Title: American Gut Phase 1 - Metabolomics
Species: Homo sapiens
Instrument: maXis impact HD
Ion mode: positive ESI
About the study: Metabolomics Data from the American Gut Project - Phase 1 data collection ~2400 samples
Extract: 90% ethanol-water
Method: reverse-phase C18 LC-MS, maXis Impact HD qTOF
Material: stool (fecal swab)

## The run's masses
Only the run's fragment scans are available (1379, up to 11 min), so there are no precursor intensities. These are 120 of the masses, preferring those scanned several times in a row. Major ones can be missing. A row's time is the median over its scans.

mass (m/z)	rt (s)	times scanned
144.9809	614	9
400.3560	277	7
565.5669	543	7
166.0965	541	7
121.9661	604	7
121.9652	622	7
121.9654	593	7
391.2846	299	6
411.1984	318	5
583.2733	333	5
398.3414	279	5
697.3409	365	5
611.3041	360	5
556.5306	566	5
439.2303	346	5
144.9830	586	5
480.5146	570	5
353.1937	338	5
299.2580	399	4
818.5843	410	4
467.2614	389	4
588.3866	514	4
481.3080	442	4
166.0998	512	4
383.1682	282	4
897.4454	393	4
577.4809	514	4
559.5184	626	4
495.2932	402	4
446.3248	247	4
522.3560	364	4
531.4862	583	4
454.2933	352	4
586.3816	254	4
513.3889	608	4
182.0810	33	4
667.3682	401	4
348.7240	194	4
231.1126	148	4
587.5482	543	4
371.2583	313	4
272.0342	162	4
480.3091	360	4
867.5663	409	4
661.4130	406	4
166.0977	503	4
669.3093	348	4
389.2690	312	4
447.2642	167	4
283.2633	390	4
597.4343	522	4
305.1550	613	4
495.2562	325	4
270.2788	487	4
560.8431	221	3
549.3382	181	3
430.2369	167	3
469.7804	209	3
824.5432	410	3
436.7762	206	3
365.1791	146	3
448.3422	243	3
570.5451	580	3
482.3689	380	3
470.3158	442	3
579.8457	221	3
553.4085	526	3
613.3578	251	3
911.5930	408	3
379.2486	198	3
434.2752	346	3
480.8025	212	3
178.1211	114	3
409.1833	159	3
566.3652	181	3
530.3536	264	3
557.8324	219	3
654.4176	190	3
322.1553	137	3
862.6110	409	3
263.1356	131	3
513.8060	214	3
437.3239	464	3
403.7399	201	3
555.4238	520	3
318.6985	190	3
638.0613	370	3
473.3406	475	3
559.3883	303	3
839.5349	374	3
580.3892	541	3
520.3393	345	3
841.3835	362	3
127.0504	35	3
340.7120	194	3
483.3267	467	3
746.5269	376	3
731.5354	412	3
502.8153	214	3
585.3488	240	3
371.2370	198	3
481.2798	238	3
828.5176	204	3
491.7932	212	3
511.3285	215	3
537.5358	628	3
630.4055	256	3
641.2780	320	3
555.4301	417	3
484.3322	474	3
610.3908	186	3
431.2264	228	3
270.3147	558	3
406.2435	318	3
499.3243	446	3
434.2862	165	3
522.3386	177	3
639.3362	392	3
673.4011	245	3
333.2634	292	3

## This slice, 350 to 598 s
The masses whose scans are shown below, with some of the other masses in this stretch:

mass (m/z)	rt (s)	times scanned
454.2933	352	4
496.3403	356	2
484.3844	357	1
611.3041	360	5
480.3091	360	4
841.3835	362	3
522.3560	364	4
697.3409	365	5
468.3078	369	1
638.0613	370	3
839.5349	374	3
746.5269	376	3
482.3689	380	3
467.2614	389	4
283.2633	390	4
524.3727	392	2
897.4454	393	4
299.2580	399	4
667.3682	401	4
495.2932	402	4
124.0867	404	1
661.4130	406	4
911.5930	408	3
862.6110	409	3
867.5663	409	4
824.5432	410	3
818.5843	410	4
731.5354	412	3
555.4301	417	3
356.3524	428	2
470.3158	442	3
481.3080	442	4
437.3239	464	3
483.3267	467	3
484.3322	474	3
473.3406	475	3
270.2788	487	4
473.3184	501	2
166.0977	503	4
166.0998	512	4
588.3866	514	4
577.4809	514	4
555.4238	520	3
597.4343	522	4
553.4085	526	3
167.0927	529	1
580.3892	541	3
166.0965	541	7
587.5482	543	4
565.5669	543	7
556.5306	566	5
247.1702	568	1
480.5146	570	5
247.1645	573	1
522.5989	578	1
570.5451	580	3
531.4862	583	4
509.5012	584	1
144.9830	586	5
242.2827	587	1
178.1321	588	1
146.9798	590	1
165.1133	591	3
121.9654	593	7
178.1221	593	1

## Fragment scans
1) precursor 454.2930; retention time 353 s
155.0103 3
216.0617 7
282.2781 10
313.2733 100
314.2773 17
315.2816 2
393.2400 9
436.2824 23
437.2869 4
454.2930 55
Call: [M+H]+ of LPE 16:0, C21H44NO7P (rule-based lipid annotation).
Assigned peaks: 216.0617 = C5H15NO6P+ | 282.2781 = C18H36NO+ | 313.2733 = C19H37O3+ | 393.2400 = C19H38O6P+ | 436.2824 = C21H43NO6P+ | 454.2930 = precursor

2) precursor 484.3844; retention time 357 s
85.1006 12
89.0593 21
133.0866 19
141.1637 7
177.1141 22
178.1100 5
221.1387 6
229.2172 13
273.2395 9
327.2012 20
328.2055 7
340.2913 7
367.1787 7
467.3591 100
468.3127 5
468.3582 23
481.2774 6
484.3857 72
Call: Composition C24H54NO8+; not identified further. Likely class: Organooxygen compounds.
Assigned peaks: 85.1006 = C6H13+ | 89.0593 = C4H9O2+ | 133.0866 = C6H13O3+ | 141.1637 = C10H21+ | 177.1141 = C11H15NO+• | 221.1387 = C10H21O5+ | 327.2012 = C14H31O8+ | 467.3591 = C24H51O8+ | 484.3857 = precursor

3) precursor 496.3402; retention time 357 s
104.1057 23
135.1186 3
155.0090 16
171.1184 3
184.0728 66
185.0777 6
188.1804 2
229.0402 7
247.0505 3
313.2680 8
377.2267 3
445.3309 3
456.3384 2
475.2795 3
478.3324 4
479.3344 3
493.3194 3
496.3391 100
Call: [M+H]+ of LPC 16:0, C24H50NO7P (rule-based lipid annotation). Branching and the place of the chain on the backbone are not determined.
Assigned peaks: 184.0728 = C5H15NO4P+ | 496.3391 = precursor

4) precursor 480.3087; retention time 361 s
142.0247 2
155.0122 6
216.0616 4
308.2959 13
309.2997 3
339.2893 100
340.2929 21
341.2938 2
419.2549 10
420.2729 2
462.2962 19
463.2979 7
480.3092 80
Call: LPE 18:1, C23H46NO7P, [M+H]+; lysophosphatidylethanolamine by its class-specific fragments. The chain is known only by its carbons and double bonds.
Assigned peaks: 216.0616 = C5H15NO6P+ | 308.2959 = C20H38NO+ | 339.2893 = C21H39O3+ | 419.2549 = C21H40O6P+ | 462.2962 = C23H45NO6P+ | 480.3092 = precursor

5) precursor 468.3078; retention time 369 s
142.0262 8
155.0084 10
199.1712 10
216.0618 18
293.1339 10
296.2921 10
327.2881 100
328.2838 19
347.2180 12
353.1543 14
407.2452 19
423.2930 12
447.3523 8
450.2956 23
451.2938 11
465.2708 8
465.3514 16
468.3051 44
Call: [M+H]+ of LPE 17:0, C22H46NO7P (rule-based lipid annotation). Branching and the place of the chain on the backbone are not determined.
Assigned peaks: 142.0262 = C2H9NO4P+ | 216.0618 = C5H15NO6P+ | 327.2881 = C20H39O3+ | 328.2838 = C19H38NO3+ | 450.2956 = C22H45NO6P+ | 468.3051 = precursor

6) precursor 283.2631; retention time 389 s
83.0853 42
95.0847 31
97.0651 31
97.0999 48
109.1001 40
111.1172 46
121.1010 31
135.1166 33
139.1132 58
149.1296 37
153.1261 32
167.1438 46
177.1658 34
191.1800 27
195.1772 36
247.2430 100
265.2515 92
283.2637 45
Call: Composition C18H35O2+; not identified further.
Assigned peaks: 83.0853 = C6H11+ | 95.0847 = C7H11+ | 97.0651 = C6H9O+ | 109.1001 = C8H13+ | 111.1172 = C8H15+ | 121.1010 = C9H13+ | 135.1166 = C10H15+ | 153.1261 = C10H17O+ | 247.2430 = C18H31+ | 265.2515 = C18H33O+ | 283.2637 = precursor

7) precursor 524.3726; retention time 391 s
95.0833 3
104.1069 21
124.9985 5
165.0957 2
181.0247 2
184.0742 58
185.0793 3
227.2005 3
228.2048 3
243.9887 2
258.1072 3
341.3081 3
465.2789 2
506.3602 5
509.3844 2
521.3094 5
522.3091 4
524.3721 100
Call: LPC 18:0, C26H54NO7P, [M+H]+; lysophosphatidylcholine by its class-specific fragments.
Assigned peaks: 104.1069 = C5H14NO+ | 227.2005 = C14H27O2+ | 506.3602 = C26H53NO6P+ | 524.3721 = precursor

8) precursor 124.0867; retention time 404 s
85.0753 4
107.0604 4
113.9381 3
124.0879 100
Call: C6H10N3+; most likely C6H9N3 as [M+H]+. No structure assigned.
Assigned peaks: 85.0753 = C4H9N2+ | 107.0604 = C6H7N2+ | 124.0879 = precursor

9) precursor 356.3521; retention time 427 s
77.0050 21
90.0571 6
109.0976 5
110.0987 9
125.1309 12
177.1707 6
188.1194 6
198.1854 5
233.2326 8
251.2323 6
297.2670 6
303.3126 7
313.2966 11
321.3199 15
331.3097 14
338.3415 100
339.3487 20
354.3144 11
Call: Composition C22H46NO2+; not identified further.
Assigned peaks: 198.1854 = C12H24NO+ | 338.3415 = C22H44NO+

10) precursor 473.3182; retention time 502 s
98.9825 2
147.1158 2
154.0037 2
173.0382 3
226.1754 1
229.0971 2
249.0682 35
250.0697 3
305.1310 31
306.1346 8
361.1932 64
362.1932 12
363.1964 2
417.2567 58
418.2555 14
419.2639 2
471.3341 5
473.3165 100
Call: C29H46O3P+; most likely C29H45O3P as [M+H]+. No structure assigned. Likely class: Benzene and substituted derivatives.
Assigned peaks: 305.1310 = C17H22O3P+ | 361.1932 = C21H30O3P+ | 417.2567 = C25H38O3P+ | 473.3165 = precursor
Ranked candidates for C29H45O3P [M+H]+: CC(C)(C)c1ccc(OP(C)(=O)Oc2ccc(C(C)(C)C)cc2C(C)(C)C)c(C(C)(C)C)c1, p=25% | bis(2,4-ditert-butylphenyl) methyl phosphite, COP(Oc1ccc(C(C)(C)C)cc1C(C)(C)C)Oc1ccc(C(C)(C)C)cc1C(C)(C)C, p=14% | Cc1cc(C(C)(C)C)c(OP(O)Oc2ccc(C(C)(C)C)cc2C(C)(C)C)c(C(C)(C)C)c1, p=11% | none of these, p=50%

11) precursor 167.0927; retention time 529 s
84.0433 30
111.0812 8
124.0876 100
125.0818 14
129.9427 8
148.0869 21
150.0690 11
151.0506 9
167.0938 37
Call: Composition C7H11N4O+; not identified further.
Assigned peaks: 124.0876 = C6H10N3+ | 125.0818 = C5H9N4+ | 167.0938 = precursor

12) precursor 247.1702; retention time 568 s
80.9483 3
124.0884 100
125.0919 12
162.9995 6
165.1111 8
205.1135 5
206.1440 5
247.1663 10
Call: Best ion formula, uncertain: C16H23O2+. This scan alone may not settle the call.

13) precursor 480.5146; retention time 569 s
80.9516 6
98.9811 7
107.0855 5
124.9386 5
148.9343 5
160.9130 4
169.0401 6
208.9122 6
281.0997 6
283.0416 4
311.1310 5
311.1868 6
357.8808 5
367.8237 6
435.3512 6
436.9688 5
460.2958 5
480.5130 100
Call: Best ion formula, uncertain: C32H66NO+. This scan alone may not settle the call.

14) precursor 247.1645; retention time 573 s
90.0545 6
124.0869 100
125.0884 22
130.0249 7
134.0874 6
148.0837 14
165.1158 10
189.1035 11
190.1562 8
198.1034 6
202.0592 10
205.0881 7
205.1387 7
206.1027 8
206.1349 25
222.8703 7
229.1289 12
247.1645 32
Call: Best ion formula, uncertain: C11H23N2O4+. This scan alone may not settle the call.

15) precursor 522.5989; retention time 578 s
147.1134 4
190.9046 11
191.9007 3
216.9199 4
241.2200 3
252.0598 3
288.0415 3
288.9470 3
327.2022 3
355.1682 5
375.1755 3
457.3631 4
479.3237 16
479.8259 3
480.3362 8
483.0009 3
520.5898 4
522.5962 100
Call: Best ion formula, uncertain: C36H76N+. This scan alone may not settle the call.

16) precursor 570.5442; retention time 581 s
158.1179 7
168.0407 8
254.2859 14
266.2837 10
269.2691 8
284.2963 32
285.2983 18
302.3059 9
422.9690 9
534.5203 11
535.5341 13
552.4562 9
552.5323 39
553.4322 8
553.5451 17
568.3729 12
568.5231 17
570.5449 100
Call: A weak lead: Cer 35:0;O3, C35H71NO4, [M+H]+.

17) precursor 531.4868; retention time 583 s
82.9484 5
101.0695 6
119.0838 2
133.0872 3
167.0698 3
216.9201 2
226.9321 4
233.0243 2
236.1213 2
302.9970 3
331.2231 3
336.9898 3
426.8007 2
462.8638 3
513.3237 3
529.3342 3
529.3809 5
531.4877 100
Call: Best ion formula, uncertain: C32H64N2NaO2+. This ion alone may not settle the call.

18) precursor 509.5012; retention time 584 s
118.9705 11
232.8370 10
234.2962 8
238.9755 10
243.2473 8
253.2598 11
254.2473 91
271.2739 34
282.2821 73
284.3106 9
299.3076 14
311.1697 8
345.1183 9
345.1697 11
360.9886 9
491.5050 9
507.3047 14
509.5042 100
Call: Best ion formula, uncertain: C32H65N2O2+. This scan alone may not settle the call.

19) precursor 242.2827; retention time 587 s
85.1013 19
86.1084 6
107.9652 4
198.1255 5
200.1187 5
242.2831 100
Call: Best ion formula, uncertain: C16H36N+.
Assigned peaks: 85.1013 = C6H13+ | 242.2831 = precursor

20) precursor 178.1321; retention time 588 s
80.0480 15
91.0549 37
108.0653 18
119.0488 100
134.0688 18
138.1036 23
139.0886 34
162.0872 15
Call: By mass alone: 108.0653 C3H10NO3+.

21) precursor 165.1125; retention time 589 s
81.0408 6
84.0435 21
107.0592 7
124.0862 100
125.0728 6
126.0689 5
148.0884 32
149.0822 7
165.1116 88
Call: By mass alone: 124.0862 C6H10N3+.

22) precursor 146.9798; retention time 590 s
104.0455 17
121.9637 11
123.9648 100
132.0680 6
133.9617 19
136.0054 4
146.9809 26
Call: Reads as inorganic or metal-containing ion.

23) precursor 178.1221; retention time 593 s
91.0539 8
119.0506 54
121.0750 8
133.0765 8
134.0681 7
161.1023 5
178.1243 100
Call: By mass alone: 121.0750 C7H9N2+, 91.0539 C7H7+.

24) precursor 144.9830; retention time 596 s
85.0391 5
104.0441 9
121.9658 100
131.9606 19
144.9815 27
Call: Reads as inorganic or metal-containing ion.

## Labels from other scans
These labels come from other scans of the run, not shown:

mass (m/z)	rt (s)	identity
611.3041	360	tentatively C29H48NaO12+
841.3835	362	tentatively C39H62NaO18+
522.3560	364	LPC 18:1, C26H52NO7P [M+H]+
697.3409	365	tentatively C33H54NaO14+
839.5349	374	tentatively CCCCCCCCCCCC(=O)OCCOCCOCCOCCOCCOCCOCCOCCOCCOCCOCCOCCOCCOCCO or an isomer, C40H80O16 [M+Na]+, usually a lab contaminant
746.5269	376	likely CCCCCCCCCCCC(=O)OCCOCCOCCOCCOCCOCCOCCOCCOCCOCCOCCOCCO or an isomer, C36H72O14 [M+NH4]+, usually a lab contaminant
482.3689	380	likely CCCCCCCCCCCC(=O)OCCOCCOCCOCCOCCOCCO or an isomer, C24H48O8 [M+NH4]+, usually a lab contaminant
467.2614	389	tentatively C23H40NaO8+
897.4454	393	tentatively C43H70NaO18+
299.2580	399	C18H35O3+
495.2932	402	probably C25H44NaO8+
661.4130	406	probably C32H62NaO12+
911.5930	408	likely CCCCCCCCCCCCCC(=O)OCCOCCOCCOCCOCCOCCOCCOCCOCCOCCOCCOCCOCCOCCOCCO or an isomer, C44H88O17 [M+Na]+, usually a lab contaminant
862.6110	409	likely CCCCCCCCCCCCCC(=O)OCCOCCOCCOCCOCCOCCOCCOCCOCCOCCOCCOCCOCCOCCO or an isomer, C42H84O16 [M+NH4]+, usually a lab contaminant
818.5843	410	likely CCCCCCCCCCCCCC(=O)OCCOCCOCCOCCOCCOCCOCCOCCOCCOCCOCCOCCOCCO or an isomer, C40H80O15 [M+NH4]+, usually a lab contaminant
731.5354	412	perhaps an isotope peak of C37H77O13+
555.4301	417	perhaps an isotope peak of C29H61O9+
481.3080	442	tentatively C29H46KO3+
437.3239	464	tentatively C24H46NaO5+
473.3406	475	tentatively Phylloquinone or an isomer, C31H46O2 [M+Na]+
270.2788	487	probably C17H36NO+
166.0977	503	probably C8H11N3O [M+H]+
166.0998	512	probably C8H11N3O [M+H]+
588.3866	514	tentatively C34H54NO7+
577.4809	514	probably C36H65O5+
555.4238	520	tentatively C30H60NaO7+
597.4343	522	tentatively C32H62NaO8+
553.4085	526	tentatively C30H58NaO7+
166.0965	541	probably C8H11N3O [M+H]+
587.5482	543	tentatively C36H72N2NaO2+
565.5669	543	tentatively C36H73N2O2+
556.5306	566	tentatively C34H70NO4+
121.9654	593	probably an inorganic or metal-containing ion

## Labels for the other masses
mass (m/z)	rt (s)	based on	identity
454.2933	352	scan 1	LPE 16:0, C21H44NO7P [M+H]+
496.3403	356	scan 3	LPC 16:0, C24H50NO7P [M+H]+
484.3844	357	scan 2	C24H54NO8+
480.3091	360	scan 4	LPE 18:1, C23H46NO7P [M+H]+
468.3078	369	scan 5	LPE 17:0, C22H46NO7P [M+H]+
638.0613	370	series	likely an ethoxylated polymer, in a series 44.026 Da apart in neutral mass
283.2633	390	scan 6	C18H35O2+
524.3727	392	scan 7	LPC 18:0, C26H54NO7P [M+H]+
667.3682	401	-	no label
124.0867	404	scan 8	probably C6H9N3 [M+H]+
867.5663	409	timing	probably [M+Na]+ of the molecule that gives 862.6110 (C42H84O16), usually a lab contaminant
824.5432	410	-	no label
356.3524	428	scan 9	C22H46NO2+
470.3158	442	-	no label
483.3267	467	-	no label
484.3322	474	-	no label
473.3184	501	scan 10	probably C29H45O3P [M+H]+
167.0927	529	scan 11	C7H11N4O+
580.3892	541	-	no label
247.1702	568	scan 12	tentatively C16H23O2+
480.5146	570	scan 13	tentatively C32H66NO+
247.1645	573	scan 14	tentatively C11H23N2O4+
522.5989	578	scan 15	tentatively C36H76N+
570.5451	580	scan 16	tentatively Cer 35:0;O3, C35H71NO4 [M+H]+
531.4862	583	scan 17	tentatively C32H64N2NaO2+
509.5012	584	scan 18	tentatively C32H65N2O2+
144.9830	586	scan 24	probably an inorganic or metal-containing ion
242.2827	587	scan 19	tentatively C16H36N+
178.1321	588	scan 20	no label
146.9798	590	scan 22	probably an inorganic or metal-containing ion
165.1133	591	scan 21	no label
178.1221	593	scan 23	no label

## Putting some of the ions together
- At 409 s, 2 masses probably come from one molecule, likely CCCCCCCCCCCCCC(=O)OCCOCCOCCOCCOCCOCCOCCOCCOCCOCCOCCOCCOCCOCCO or an isomer (C42H84O16), usually a lab contaminant: 862.6110 [M+NH4]+ and 867.5663 [M+Na]+.